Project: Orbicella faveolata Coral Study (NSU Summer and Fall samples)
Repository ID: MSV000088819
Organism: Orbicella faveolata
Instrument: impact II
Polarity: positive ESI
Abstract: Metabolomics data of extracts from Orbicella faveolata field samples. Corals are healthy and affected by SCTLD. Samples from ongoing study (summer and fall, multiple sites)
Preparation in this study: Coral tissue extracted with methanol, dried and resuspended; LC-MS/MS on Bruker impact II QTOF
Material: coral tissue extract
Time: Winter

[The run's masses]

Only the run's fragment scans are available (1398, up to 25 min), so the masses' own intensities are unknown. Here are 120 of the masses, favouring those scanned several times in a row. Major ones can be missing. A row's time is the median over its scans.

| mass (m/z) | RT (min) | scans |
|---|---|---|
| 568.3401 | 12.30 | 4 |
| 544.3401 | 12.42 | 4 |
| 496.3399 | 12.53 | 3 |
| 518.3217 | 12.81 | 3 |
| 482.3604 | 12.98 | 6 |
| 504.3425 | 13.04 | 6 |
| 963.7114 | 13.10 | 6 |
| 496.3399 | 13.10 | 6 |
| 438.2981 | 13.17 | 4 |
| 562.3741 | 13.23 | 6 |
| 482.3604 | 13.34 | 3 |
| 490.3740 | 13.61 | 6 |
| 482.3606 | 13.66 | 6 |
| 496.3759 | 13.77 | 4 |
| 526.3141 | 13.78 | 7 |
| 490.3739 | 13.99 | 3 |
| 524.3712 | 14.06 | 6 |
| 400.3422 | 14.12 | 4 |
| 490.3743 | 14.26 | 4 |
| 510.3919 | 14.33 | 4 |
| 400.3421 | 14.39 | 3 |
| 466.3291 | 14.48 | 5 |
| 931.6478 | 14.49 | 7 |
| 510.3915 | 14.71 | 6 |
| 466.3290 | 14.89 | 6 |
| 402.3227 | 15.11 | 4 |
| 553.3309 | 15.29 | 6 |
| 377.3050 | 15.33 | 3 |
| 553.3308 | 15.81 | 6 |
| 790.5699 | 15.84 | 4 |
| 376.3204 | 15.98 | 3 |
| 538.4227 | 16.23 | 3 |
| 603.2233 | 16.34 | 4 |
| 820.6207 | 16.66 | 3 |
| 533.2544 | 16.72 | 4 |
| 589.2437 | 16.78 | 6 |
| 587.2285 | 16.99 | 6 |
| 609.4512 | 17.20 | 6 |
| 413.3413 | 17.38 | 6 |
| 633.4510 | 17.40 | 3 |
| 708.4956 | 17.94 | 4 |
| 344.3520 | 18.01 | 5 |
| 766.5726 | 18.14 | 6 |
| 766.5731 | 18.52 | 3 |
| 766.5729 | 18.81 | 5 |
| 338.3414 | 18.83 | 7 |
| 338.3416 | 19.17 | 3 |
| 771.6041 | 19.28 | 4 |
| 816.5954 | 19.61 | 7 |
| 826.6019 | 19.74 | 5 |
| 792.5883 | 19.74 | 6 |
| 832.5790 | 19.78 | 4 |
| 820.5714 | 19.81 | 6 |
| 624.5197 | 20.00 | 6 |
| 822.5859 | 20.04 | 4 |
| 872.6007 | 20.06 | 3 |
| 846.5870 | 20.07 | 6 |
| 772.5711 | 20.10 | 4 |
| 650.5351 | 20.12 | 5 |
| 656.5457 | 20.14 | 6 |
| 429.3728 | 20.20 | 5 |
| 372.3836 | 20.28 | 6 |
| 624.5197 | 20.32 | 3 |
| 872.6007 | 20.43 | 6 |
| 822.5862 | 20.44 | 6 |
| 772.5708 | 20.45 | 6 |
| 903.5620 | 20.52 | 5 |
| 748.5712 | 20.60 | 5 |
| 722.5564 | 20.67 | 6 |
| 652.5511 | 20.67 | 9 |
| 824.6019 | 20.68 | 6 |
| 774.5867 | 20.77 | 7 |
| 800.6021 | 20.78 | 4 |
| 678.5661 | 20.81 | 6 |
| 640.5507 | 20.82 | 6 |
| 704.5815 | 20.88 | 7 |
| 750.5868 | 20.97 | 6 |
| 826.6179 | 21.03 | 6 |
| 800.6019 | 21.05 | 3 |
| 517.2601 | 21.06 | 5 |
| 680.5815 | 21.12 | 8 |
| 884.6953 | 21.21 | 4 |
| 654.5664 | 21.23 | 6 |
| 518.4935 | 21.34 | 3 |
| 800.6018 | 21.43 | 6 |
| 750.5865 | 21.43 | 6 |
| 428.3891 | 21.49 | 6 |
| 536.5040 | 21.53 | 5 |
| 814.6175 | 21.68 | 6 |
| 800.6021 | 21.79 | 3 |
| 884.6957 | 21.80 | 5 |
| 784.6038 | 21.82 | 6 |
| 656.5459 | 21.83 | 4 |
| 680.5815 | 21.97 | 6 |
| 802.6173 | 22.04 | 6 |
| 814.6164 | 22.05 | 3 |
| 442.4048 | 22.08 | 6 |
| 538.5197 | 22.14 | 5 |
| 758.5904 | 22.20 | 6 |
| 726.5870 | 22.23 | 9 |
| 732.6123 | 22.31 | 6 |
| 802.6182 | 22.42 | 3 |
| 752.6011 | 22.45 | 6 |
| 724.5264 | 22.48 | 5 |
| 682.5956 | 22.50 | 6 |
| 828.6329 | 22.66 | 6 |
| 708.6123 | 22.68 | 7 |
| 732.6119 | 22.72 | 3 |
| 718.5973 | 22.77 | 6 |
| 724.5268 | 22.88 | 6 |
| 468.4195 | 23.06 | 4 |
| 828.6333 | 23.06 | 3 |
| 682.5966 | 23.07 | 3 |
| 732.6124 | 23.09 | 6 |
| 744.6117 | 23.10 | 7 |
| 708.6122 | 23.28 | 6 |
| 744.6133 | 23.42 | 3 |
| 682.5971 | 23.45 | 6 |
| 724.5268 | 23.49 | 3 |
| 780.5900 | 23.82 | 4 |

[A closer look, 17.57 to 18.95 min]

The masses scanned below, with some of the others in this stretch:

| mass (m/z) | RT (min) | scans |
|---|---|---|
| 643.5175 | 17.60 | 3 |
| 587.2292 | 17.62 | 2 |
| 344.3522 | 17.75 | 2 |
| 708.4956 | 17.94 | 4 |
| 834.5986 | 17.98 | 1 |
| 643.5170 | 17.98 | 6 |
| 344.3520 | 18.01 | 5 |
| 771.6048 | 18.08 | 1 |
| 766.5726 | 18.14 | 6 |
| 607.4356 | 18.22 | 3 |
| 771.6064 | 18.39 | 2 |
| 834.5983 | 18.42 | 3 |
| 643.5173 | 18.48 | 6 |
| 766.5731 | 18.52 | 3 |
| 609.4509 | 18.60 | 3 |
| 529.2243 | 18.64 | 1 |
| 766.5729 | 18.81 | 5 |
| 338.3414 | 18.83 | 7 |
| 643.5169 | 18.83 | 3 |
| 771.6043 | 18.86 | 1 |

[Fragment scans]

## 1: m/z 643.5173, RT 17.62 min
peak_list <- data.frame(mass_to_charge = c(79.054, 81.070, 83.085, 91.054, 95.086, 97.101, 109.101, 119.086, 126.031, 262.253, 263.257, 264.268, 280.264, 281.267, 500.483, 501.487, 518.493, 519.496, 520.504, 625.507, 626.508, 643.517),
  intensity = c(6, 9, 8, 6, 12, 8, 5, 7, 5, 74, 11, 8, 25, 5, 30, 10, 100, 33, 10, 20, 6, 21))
Best ion formula, uncertain: C36H72N2O5P+. (p = 0.73).
Peak formulas, by exact mass: 79.054: C6H7+; 81.070: C6H9+; 83.085: C6H11+; 91.054: C7H7+; 95.086: C7H11+; 97.101: C7H13+; 109.101: C8H13+; 119.086: C9H11+; 126.031: C2H9NO3P+; 262.253: C18H32N+; 264.268: C18H34N+; 280.264: C18H34NO+; 500.483: C34H62NO+; 518.493: C34H64NO2+; 625.507: C36H70N2O4P+; 643.517: precursor
Ranked candidates for C36H71N2O5P [M+H]+: CCCCCCCCCC=CCCC=CC(O)C(COP(=O)(O)CCN)NC(=O)CCCCCCCCCCCCCCC: 0.56; other: 0.44

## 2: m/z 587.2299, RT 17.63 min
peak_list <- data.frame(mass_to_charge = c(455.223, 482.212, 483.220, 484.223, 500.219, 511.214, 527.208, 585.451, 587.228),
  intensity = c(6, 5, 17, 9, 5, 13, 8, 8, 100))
Best ion formula, uncertain: C35H31N4O5+. This scan alone may not settle the call. (p = 0.73).
Peak formulas, by exact mass: 482.212: C34H28NO2+; 511.214: C33H27N4O2+; 527.208: C33H27N4O3+; 587.228: precursor
Ranked candidates for C35H30N4O5 [M+H]+: C=CC1=C(C)c2cc3[nH]c(c(C=CC(=O)O)c3C)c3c4nc(cc5[nH]c(cc1n2)c(C)c5C=C)C(C)=C4C(=O)C3C(=O)OC: 0.27; other: 0.73

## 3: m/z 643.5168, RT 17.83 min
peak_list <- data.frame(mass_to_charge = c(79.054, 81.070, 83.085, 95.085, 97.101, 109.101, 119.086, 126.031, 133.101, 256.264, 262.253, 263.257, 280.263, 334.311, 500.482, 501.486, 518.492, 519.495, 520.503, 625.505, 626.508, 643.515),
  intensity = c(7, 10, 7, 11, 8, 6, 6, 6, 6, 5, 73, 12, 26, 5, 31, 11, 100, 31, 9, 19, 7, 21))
Best ion formula, uncertain: C36H72N2O5P+. (p = 0.73).
Peak formulas, by exact mass: 79.054: C6H7+; 81.070: C6H9+; 83.085: C6H11+; 95.085: C7H11+; 97.101: C7H13+; 109.101: C8H13+; 119.086: C9H11+; 126.031: C2H9NO3P+; 133.101: C10H13+; 256.264: C16H34NO+; 262.253: C18H32N+; 280.263: C18H34NO+; 334.311: C22H40NO+; 500.482: C34H62NO+; 518.492: C34H64NO2+; 625.505: C36H70N2O4P+; 643.515: precursor
Ranked candidates for C36H71N2O5P [M+H]+: CCCCCCCCCC=CCCC=CC(O)C(COP(=O)(O)CCN)NC(=O)CCCCCCCCCCCCCCC: 0.56; other: 0.44

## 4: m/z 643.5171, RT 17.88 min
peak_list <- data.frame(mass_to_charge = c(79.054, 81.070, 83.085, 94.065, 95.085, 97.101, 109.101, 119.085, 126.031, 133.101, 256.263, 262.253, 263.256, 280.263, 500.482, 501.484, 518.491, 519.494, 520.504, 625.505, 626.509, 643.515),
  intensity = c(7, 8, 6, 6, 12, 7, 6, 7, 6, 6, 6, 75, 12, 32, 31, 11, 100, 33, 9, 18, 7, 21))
C36H72N2O5P+; most likely C36H71N2O5P as [M+H]+. No structure assigned. (p = 0.70).
Peak formulas, by exact mass: 79.054: C6H7+; 81.070: C6H9+; 83.085: C6H11+; 94.065: C6H8N+; 95.085: C7H11+; 97.101: C7H13+; 109.101: C8H13+; 119.085: C9H11+; 126.031: C2H9NO3P+; 133.101: C10H13+; 256.263: C16H34NO+; 262.253: C18H32N+; 280.263: C18H34NO+; 500.482: C34H62NO+; 518.491: C34H64NO2+; 625.505: C36H70N2O4P+; 643.515: precursor
Ranked candidates for C36H71N2O5P [M+H]+: CCCCCCCCCC=CCCC=CC(O)C(COP(=O)(O)CCN)NC(=O)CCCCCCCCCCCCCCC: 0.56; other: 0.44

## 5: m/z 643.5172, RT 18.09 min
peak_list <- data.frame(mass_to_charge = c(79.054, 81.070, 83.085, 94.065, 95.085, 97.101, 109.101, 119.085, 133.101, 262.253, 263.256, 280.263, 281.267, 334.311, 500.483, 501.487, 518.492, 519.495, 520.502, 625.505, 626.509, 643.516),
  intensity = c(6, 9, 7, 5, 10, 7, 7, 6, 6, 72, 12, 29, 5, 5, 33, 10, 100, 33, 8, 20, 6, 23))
C36H72N2O5P+; most likely C36H71N2O5P as [M+H]+. No structure assigned. (p = 0.70).
Peak formulas, by exact mass: 79.054: C6H7+; 81.070: C6H9+; 83.085: C6H11+; 94.065: C6H8N+; 95.085: C7H11+; 97.101: C7H13+; 109.101: C8H13+; 119.085: C9H11+; 133.101: C10H13+; 262.253: C18H32N+; 280.263: C18H34NO+; 334.311: C22H40NO+; 500.483: C34H62NO+; 518.492: C34H64NO2+; 625.505: C36H70N2O4P+; 643.516: precursor
Ranked candidates for C36H71N2O5P [M+H]+: CCCCCCCCCC=CCCC=CC(O)C(COP(=O)(O)CCN)NC(=O)CCCCCCCCCCCCCCC: 0.56; other: 0.44

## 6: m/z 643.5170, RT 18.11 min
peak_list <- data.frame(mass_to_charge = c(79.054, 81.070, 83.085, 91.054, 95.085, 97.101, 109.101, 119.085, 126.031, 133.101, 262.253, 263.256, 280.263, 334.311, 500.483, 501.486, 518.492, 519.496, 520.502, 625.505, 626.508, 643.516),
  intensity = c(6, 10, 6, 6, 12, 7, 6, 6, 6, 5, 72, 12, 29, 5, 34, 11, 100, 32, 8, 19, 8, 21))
C36H72N2O5P+; most likely C36H71N2O5P as [M+H]+. No structure assigned. (p = 0.70).
Peak formulas, by exact mass: 79.054: C6H7+; 81.070: C6H9+; 83.085: C6H11+; 91.054: C7H7+; 95.085: C7H11+; 97.101: C7H13+; 109.101: C8H13+; 119.085: C9H11+; 126.031: C2H9NO3P+; 133.101: C10H13+; 262.253: C18H32N+; 280.263: C18H34NO+; 334.311: C22H40NO+; 500.483: C34H62NO+; 518.492: C34H64NO2+; 625.505: C36H70N2O4P+; 643.516: precursor
Ranked candidates for C36H71N2O5P [M+H]+: CCCCCCCCCC=CCCC=CC(O)C(COP(=O)(O)CCN)NC(=O)CCCCCCCCCCCCCCC: 0.56; other: 0.44

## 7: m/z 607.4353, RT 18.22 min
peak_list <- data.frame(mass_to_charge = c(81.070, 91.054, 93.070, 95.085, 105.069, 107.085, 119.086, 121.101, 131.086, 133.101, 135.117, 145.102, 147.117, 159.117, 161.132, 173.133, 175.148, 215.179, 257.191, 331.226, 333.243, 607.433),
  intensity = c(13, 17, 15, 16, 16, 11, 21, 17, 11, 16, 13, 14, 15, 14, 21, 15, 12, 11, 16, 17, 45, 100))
Best ion formula, uncertain: C39H59O5+.
Peak formulas, by exact mass: 81.070: C6H9+; 91.054: C7H7+; 93.070: C7H9+; 95.085: C7H11+; 105.069: C8H9+; 107.085: C8H11+; 119.086: C9H11+; 121.101: C9H13+; 131.086: C10H11+; 133.101: C10H13+; 135.117: C10H15+; 145.102: C11H13+; 147.117: C11H15+; 159.117: C12H15+; 161.132: C12H17+; 173.133: C13H17+; 175.148: C13H19+; 215.179: C16H23+; 257.191: C18H25O+; 331.226: C21H31O3+; 333.243: C21H33O3+; 607.433: precursor

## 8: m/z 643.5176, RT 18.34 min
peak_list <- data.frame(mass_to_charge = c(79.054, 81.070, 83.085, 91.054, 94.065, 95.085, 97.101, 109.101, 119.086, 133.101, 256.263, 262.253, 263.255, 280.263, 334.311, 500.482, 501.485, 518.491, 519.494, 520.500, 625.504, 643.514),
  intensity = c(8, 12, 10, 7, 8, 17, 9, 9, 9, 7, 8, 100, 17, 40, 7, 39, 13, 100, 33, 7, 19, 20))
C36H72N2O5P+; most likely C36H71N2O5P as [M+H]+. No structure assigned. (p = 0.70).
Peak formulas, by exact mass: 79.054: C6H7+; 81.070: C6H9+; 83.085: C6H11+; 91.054: C7H7+; 94.065: C6H8N+; 95.085: C7H11+; 97.101: C7H13+; 109.101: C8H13+; 119.086: C9H11+; 133.101: C10H13+; 256.263: C16H34NO+; 262.253: C18H32N+; 280.263: C18H34NO+; 334.311: C22H40NO+; 500.482: C34H62NO+; 518.491: C34H64NO2+; 625.504: C36H70N2O4P+; 643.514: precursor
Ranked candidates for C36H71N2O5P [M+H]+: CCCCCCCCCC=CCCC=CC(O)C(COP(=O)(O)CCN)NC(=O)CCCCCCCCCCCCCCC: 0.56; other: 0.44

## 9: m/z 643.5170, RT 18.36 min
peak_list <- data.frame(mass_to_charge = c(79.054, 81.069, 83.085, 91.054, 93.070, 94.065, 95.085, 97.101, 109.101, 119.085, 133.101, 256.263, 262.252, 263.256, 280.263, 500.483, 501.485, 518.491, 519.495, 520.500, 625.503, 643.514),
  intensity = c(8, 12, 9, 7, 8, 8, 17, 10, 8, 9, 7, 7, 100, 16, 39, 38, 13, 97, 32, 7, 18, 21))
Best ion formula, uncertain: C36H72N2O5P+. (p = 0.73).
Peak formulas, by exact mass: 79.054: C6H7+; 81.069: C6H9+; 83.085: C6H11+; 91.054: C7H7+; 93.070: C7H9+; 94.065: C6H8N+; 95.085: C7H11+; 97.101: C7H13+; 109.101: C8H13+; 119.085: C9H11+; 133.101: C10H13+; 256.263: C16H34NO+; 262.252: C18H32N+; 280.263: C18H34NO+; 500.483: C34H62NO+; 518.491: C34H64NO2+; 643.514: precursor
Ranked candidates for C36H71N2O5P [M+H]+: CCCCCCCCCC=CCCC=CC(O)C(COP(=O)(O)CCN)NC(=O)CCCCCCCCCCCCCCC: 0.56; other: 0.44

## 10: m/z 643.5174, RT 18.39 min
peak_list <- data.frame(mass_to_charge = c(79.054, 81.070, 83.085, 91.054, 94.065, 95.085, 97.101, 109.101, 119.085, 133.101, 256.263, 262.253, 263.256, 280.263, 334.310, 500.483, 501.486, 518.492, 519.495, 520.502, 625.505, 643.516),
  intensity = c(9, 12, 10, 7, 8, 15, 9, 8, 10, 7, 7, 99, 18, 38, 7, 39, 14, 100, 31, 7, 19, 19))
C36H72N2O5P+; most likely C36H71N2O5P as [M+H]+. No structure assigned. (p = 0.70).
Peak formulas, by exact mass: 79.054: C6H7+; 81.070: C6H9+; 83.085: C6H11+; 91.054: C7H7+; 94.065: C6H8N+; 95.085: C7H11+; 97.101: C7H13+; 109.101: C8H13+; 119.085: C9H11+; 133.101: C10H13+; 256.263: C16H34NO+; 262.253: C18H32N+; 280.263: C18H34NO+; 334.310: C22H40NO+; 500.483: C34H62NO+; 518.492: C34H64NO2+; 625.505: C36H70N2O4P+; 643.516: precursor
Ranked candidates for C36H71N2O5P [M+H]+: CCCCCCCCCC=CCCC=CC(O)C(COP(=O)(O)CCN)NC(=O)CCCCCCCCCCCCCCC: 0.56; other: 0.44

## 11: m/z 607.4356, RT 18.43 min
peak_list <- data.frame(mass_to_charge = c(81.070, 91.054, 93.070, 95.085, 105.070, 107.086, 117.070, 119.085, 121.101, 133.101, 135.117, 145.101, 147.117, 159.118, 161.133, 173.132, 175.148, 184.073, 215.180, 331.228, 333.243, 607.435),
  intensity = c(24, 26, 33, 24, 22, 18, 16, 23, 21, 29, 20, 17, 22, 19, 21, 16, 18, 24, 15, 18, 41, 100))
Tentative formulas, best first: C39H59O5+ 0.70. Top candidate: [M+H]+ of C39H58O5. Assuming C39H59O5+: assigned ions: 333.243 C21H33O3+, 331.228 C21H31O3+, 215.180 C16H23+, 175.148 C13H19+, 173.132 C13H17+, 161.133 C12H17+, 159.118 C12H15+, 147.117 C11H15+, 145.101 C11H13+, 135.117 C10H15+, 133.101 C10H13+, 121.101 C9H13+, 119.085 C9H11+, 117.070 C9H9+, 107.086 C8H11+, 105.070 C8H9+, 95.085 C7H11+, 93.070 C7H9+, 91.054 C7H7+, 81.070 C6H9+.

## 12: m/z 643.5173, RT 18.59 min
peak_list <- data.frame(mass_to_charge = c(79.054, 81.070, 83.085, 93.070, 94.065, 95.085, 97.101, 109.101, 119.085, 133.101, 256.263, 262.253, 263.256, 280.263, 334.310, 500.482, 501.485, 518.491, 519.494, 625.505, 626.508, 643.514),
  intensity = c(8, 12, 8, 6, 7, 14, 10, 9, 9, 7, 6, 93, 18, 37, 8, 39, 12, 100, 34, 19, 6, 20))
C36H72N2O5P+; most likely C36H71N2O5P as [M+H]+. No structure assigned. (p = 0.70).
Peak formulas, by exact mass: 79.054: C6H7+; 81.070: C6H9+; 83.085: C6H11+; 93.070: C7H9+; 94.065: C6H8N+; 95.085: C7H11+; 97.101: C7H13+; 109.101: C8H13+; 119.085: C9H11+; 133.101: C10H13+; 256.263: C16H34NO+; 262.253: C18H32N+; 280.263: C18H34NO+; 334.310: C22H40NO+; 500.482: C34H62NO+; 518.491: C34H64NO2+; 625.505: C36H70N2O4P+; 643.514: precursor
Ranked candidates for C36H71N2O5P [M+H]+: CCCCCCCCCC=CCCC=CC(O)C(COP(=O)(O)CCN)NC(=O)CCCCCCCCCCCCCCC: 0.56; other: 0.44

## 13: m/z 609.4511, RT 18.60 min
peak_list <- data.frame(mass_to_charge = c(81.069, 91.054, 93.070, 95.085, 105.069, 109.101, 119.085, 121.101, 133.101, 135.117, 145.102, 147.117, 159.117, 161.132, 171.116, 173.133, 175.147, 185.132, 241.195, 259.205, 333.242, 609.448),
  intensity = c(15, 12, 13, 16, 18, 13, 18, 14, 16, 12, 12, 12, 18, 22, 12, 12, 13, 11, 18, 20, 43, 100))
Best ion formula, uncertain: C39H61O5+.
Peak formulas, by exact mass: 81.069: C6H9+; 91.054: C7H7+; 93.070: C7H9+; 95.085: C7H11+; 105.069: C8H9+; 109.101: C8H13+; 119.085: C9H11+; 121.101: C9H13+; 133.101: C10H13+; 135.117: C10H15+; 145.102: C11H13+; 147.117: C11H15+; 159.117: C12H15+; 161.132: C12H17+; 171.116: C13H15+; 173.133: C13H17+; 175.147: C13H19+; 185.132: C14H17+; 241.195: C18H25+; 259.205: C18H27O+; 333.242: C21H33O3+; 609.448: precursor

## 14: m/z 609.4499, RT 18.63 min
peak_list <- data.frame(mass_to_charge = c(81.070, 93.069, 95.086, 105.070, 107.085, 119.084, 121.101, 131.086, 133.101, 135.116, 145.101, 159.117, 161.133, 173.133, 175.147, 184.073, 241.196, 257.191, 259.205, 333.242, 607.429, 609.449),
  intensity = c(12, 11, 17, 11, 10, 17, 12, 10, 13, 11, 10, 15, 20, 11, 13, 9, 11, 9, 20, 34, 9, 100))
Best ion formula, uncertain: C39H61O5+.
Peak formulas, by exact mass: 81.070: C6H9+; 93.069: C7H9+; 95.086: C7H11+; 105.070: C8H9+; 107.085: C8H11+; 121.101: C9H13+; 131.086: C10H11+; 133.101: C10H13+; 135.116: C10H15+; 145.101: C11H13+; 159.117: C12H15+; 161.133: C12H17+; 173.133: C13H17+; 241.196: C18H25+; 257.191: C18H25O+; 259.205: C18H27O+; 333.242: C21H33O3+; 609.449: precursor

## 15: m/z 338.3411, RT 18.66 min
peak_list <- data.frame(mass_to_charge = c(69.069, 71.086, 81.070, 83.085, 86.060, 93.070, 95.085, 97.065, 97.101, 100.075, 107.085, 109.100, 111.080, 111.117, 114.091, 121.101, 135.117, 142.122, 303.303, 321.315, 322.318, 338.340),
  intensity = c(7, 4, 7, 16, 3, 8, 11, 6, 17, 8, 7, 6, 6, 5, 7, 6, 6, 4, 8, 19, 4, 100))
C22H44NO+; most likely C22H43NO as [M+H]+. No structure assigned. (p = 0.95). Likely class: Fatty Acyls.
Peak formulas, by exact mass: 69.069: C5H9+; 71.086: C5H11+; 81.070: C6H9+; 83.085: C6H11+; 86.060: C4H8NO+; 93.070: C7H9+; 95.085: C7H11+; 97.065: C6H9O+; 97.101: C7H13+; 100.075: C5H10NO+; 107.085: C8H11+; 109.100: C8H13+; 111.080: C7H11O+; 111.117: C8H15+; 114.091: C6H12NO+; 121.101: C9H13+; 135.117: C10H15+; 142.122: C8H16NO+; 303.303: C22H39+; 321.315: C22H41O+; 338.340: precursor

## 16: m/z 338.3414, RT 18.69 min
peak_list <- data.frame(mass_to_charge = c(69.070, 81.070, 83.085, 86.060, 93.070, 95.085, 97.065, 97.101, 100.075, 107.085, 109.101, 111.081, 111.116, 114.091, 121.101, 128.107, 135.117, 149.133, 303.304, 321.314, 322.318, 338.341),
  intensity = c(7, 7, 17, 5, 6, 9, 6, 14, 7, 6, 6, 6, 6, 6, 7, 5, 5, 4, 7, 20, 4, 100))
C22H44NO+; most likely C22H43NO as [M+H]+. No structure assigned. (p = 0.96).
Peak formulas, by exact mass: 69.070: C5H9+; 81.070: C6H9+; 83.085: C6H11+; 86.060: C4H8NO+; 93.070: C7H9+; 95.085: C7H11+; 97.065: C6H9O+; 97.101: C7H13+; 100.075: C5H10NO+; 107.085: C8H11+; 109.101: C8H13+; 111.081: C7H11O+; 111.116: C8H15+; 114.091: C6H12NO+; 121.101: C9H13+; 128.107: C7H14NO+; 135.117: C10H15+; 149.133: C11H17+; 303.304: C22H39+; 321.314: C22H41O+; 338.341: precursor

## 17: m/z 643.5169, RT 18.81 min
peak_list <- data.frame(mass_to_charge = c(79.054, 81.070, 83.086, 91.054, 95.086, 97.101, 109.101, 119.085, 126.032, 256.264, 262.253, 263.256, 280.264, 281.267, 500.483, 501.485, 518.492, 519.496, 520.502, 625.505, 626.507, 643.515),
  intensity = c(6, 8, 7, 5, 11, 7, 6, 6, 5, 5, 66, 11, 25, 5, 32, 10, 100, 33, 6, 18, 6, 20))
C36H72N2O5P+; most likely C36H71N2O5P as [M+H]+. No structure assigned. (p = 0.70).
Peak formulas, by exact mass: 79.054: C6H7+; 81.070: C6H9+; 83.086: C6H11+; 91.054: C7H7+; 95.086: C7H11+; 97.101: C7H13+; 109.101: C8H13+; 119.085: C9H11+; 126.032: C2H9NO3P+; 256.264: C16H34NO+; 262.253: C18H32N+; 280.264: C18H34NO+; 500.483: C34H62NO+; 518.492: C34H64NO2+; 625.505: C36H70N2O4P+; 643.515: precursor
Ranked candidates for C36H71N2O5P [M+H]+: CCCCCCCCCC=CCCC=CC(O)C(COP(=O)(O)CCN)NC(=O)CCCCCCCCCCCCCCC: 0.56; other: 0.44

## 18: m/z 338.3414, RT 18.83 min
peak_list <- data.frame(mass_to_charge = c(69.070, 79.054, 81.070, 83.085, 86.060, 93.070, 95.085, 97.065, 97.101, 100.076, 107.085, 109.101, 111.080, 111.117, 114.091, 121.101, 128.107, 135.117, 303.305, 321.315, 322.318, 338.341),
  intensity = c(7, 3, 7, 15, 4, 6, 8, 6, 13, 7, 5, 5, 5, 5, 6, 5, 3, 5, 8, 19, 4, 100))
C22H44NO+; most likely C22H43NO as [M+H]+. No structure assigned. (p = 0.96). Likely class: Fatty Acyls.
Peak formulas, by exact mass: 69.070: C5H9+; 79.054: C6H7+; 81.070: C6H9+; 83.085: C6H11+; 86.060: C4H8NO+; 93.070: C7H9+; 95.085: C7H11+; 97.065: C6H9O+; 97.101: C7H13+; 100.076: C5H10NO+; 107.085: C8H11+; 109.101: C8H13+; 111.080: C7H11O+; 111.117: C8H15+; 114.091: C6H12NO+; 121.101: C9H13+; 128.107: C7H14NO+; 135.117: C10H15+; 303.305: C22H39+; 321.315: C22H41O+; 338.341: precursor

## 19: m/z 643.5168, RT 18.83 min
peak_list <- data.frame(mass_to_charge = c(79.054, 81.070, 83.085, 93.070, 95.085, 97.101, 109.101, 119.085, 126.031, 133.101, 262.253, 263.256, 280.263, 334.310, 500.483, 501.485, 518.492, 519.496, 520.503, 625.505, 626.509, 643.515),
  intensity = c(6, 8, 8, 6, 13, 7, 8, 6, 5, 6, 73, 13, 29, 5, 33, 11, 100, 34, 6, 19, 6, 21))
C36H72N2O5P+; most likely C36H71N2O5P as [M+H]+. No structure assigned. (p = 0.70).
Peak formulas, by exact mass: 79.054: C6H7+; 81.070: C6H9+; 83.085: C6H11+; 93.070: C7H9+; 95.085: C7H11+; 97.101: C7H13+; 109.101: C8H13+; 119.085: C9H11+; 126.031: C2H9NO3P+; 133.101: C10H13+; 262.253: C18H32N+; 280.263: C18H34NO+; 334.310: C22H40NO+; 500.483: C34H62NO+; 518.492: C34H64NO2+; 625.505: C36H70N2O4P+; 643.515: precursor
Ranked candidates for C36H71N2O5P [M+H]+: CCCCCCCCCC=CCCC=CC(O)C(COP(=O)(O)CCN)NC(=O)CCCCCCCCCCCCCCC: 0.56; other: 0.44

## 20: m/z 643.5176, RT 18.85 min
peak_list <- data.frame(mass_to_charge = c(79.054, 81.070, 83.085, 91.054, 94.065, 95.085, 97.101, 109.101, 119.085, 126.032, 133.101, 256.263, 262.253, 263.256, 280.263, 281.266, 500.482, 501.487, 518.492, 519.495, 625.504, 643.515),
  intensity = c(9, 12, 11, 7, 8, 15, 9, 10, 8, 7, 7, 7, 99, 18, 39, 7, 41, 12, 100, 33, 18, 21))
C36H72N2O5P+; most likely C36H71N2O5P as [M+H]+. No structure assigned. (p = 0.70).
Peak formulas, by exact mass: 79.054: C6H7+; 81.070: C6H9+; 83.085: C6H11+; 91.054: C7H7+; 94.065: C6H8N+; 95.085: C7H11+; 97.101: C7H13+; 109.101: C8H13+; 119.085: C9H11+; 126.032: C2H9NO3P+; 133.101: C10H13+; 256.263: C16H34NO+; 262.253: C18H32N+; 280.263: C18H34NO+; 500.482: C34H62NO+; 518.492: C34H64NO2+; 625.504: C36H70N2O4P+; 643.515: precursor
Ranked candidates for C36H71N2O5P [M+H]+: CCCCCCCCCC=CCCC=CC(O)C(COP(=O)(O)CCN)NC(=O)CCCCCCCCCCCCCCC: 0.56; other: 0.44

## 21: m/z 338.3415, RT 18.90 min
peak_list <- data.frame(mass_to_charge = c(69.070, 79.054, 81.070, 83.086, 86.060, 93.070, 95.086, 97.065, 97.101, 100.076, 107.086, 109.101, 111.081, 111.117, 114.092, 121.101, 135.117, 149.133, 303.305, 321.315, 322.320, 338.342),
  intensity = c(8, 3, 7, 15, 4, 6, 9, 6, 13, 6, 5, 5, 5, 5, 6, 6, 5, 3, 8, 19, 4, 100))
C22H44NO+; most likely C22H43NO as [M+H]+. No structure assigned. (p = 0.96). Likely class: Fatty Acyls.
Peak formulas, by exact mass: 69.070: C5H9+; 79.054: C6H7+; 81.070: C6H9+; 83.086: C6H11+; 86.060: C4H8NO+; 93.070: C7H9+; 95.086: C7H11+; 97.065: C6H9O+; 97.101: C7H13+; 100.076: C5H10NO+; 107.086: C8H11+; 109.101: C8H13+; 111.081: C7H11O+; 111.117: C8H15+; 114.092: C6H12NO+; 121.101: C9H13+; 135.117: C10H15+; 149.133: C11H17+; 303.305: C22H39+; 321.315: C22H41O+; 338.342: precursor

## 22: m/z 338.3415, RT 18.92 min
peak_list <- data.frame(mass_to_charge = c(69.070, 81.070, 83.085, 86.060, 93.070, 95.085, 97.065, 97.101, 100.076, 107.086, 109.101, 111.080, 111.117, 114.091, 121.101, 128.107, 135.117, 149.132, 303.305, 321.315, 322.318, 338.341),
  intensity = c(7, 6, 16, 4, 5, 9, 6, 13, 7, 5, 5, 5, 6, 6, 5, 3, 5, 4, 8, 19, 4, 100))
C22H44NO+; most likely C22H43NO as [M+H]+. No structure assigned. (p = 0.96). Likely class: Fatty Acyls.
Peak formulas, by exact mass: 69.070: C5H9+; 81.070: C6H9+; 83.085: C6H11+; 86.060: C4H8NO+; 93.070: C7H9+; 95.085: C7H11+; 97.065: C6H9O+; 97.101: C7H13+; 100.076: C5H10NO+; 107.086: C8H11+; 109.101: C8H13+; 111.080: C7H11O+; 111.117: C8H15+; 114.091: C6H12NO+; 121.101: C9H13+; 128.107: C7H14NO+; 135.117: C10H15+; 149.132: C11H17+; 303.305: C22H39+; 321.315: C22H41O+; 338.341: precursor

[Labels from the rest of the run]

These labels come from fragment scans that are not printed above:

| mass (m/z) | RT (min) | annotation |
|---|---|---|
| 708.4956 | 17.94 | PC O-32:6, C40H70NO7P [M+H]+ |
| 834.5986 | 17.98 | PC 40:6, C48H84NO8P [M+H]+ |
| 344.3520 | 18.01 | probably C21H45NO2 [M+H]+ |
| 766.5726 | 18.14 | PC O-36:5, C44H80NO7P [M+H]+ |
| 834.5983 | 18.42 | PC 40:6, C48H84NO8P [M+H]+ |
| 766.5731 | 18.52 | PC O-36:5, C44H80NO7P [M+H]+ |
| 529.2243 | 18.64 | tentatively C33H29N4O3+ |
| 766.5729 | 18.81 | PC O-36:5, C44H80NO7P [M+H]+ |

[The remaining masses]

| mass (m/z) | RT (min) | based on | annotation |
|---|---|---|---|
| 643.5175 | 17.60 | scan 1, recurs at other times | tentatively C36H72N2O5P+ (perhaps background, or a peak's tail) |
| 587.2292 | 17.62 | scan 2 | tentatively C35H31N4O5+ |
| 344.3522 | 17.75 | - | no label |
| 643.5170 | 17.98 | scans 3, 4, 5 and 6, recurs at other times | probably C36H71N2O5P [M+H]+ (perhaps background, or a peak's tail) |
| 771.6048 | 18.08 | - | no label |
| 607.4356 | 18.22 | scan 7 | tentatively C39H59O5+ |
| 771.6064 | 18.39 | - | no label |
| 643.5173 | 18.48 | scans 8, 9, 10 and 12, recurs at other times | probably C36H71N2O5P [M+H]+ (perhaps background, or a peak's tail) |
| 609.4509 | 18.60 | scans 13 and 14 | tentatively C39H61O5+ |
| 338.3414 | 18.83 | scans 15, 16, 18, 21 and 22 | probably C22H43NO [M+H]+ |
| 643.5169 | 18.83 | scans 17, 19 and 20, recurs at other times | probably C36H71N2O5P [M+H]+ (perhaps background, or a peak's tail) |
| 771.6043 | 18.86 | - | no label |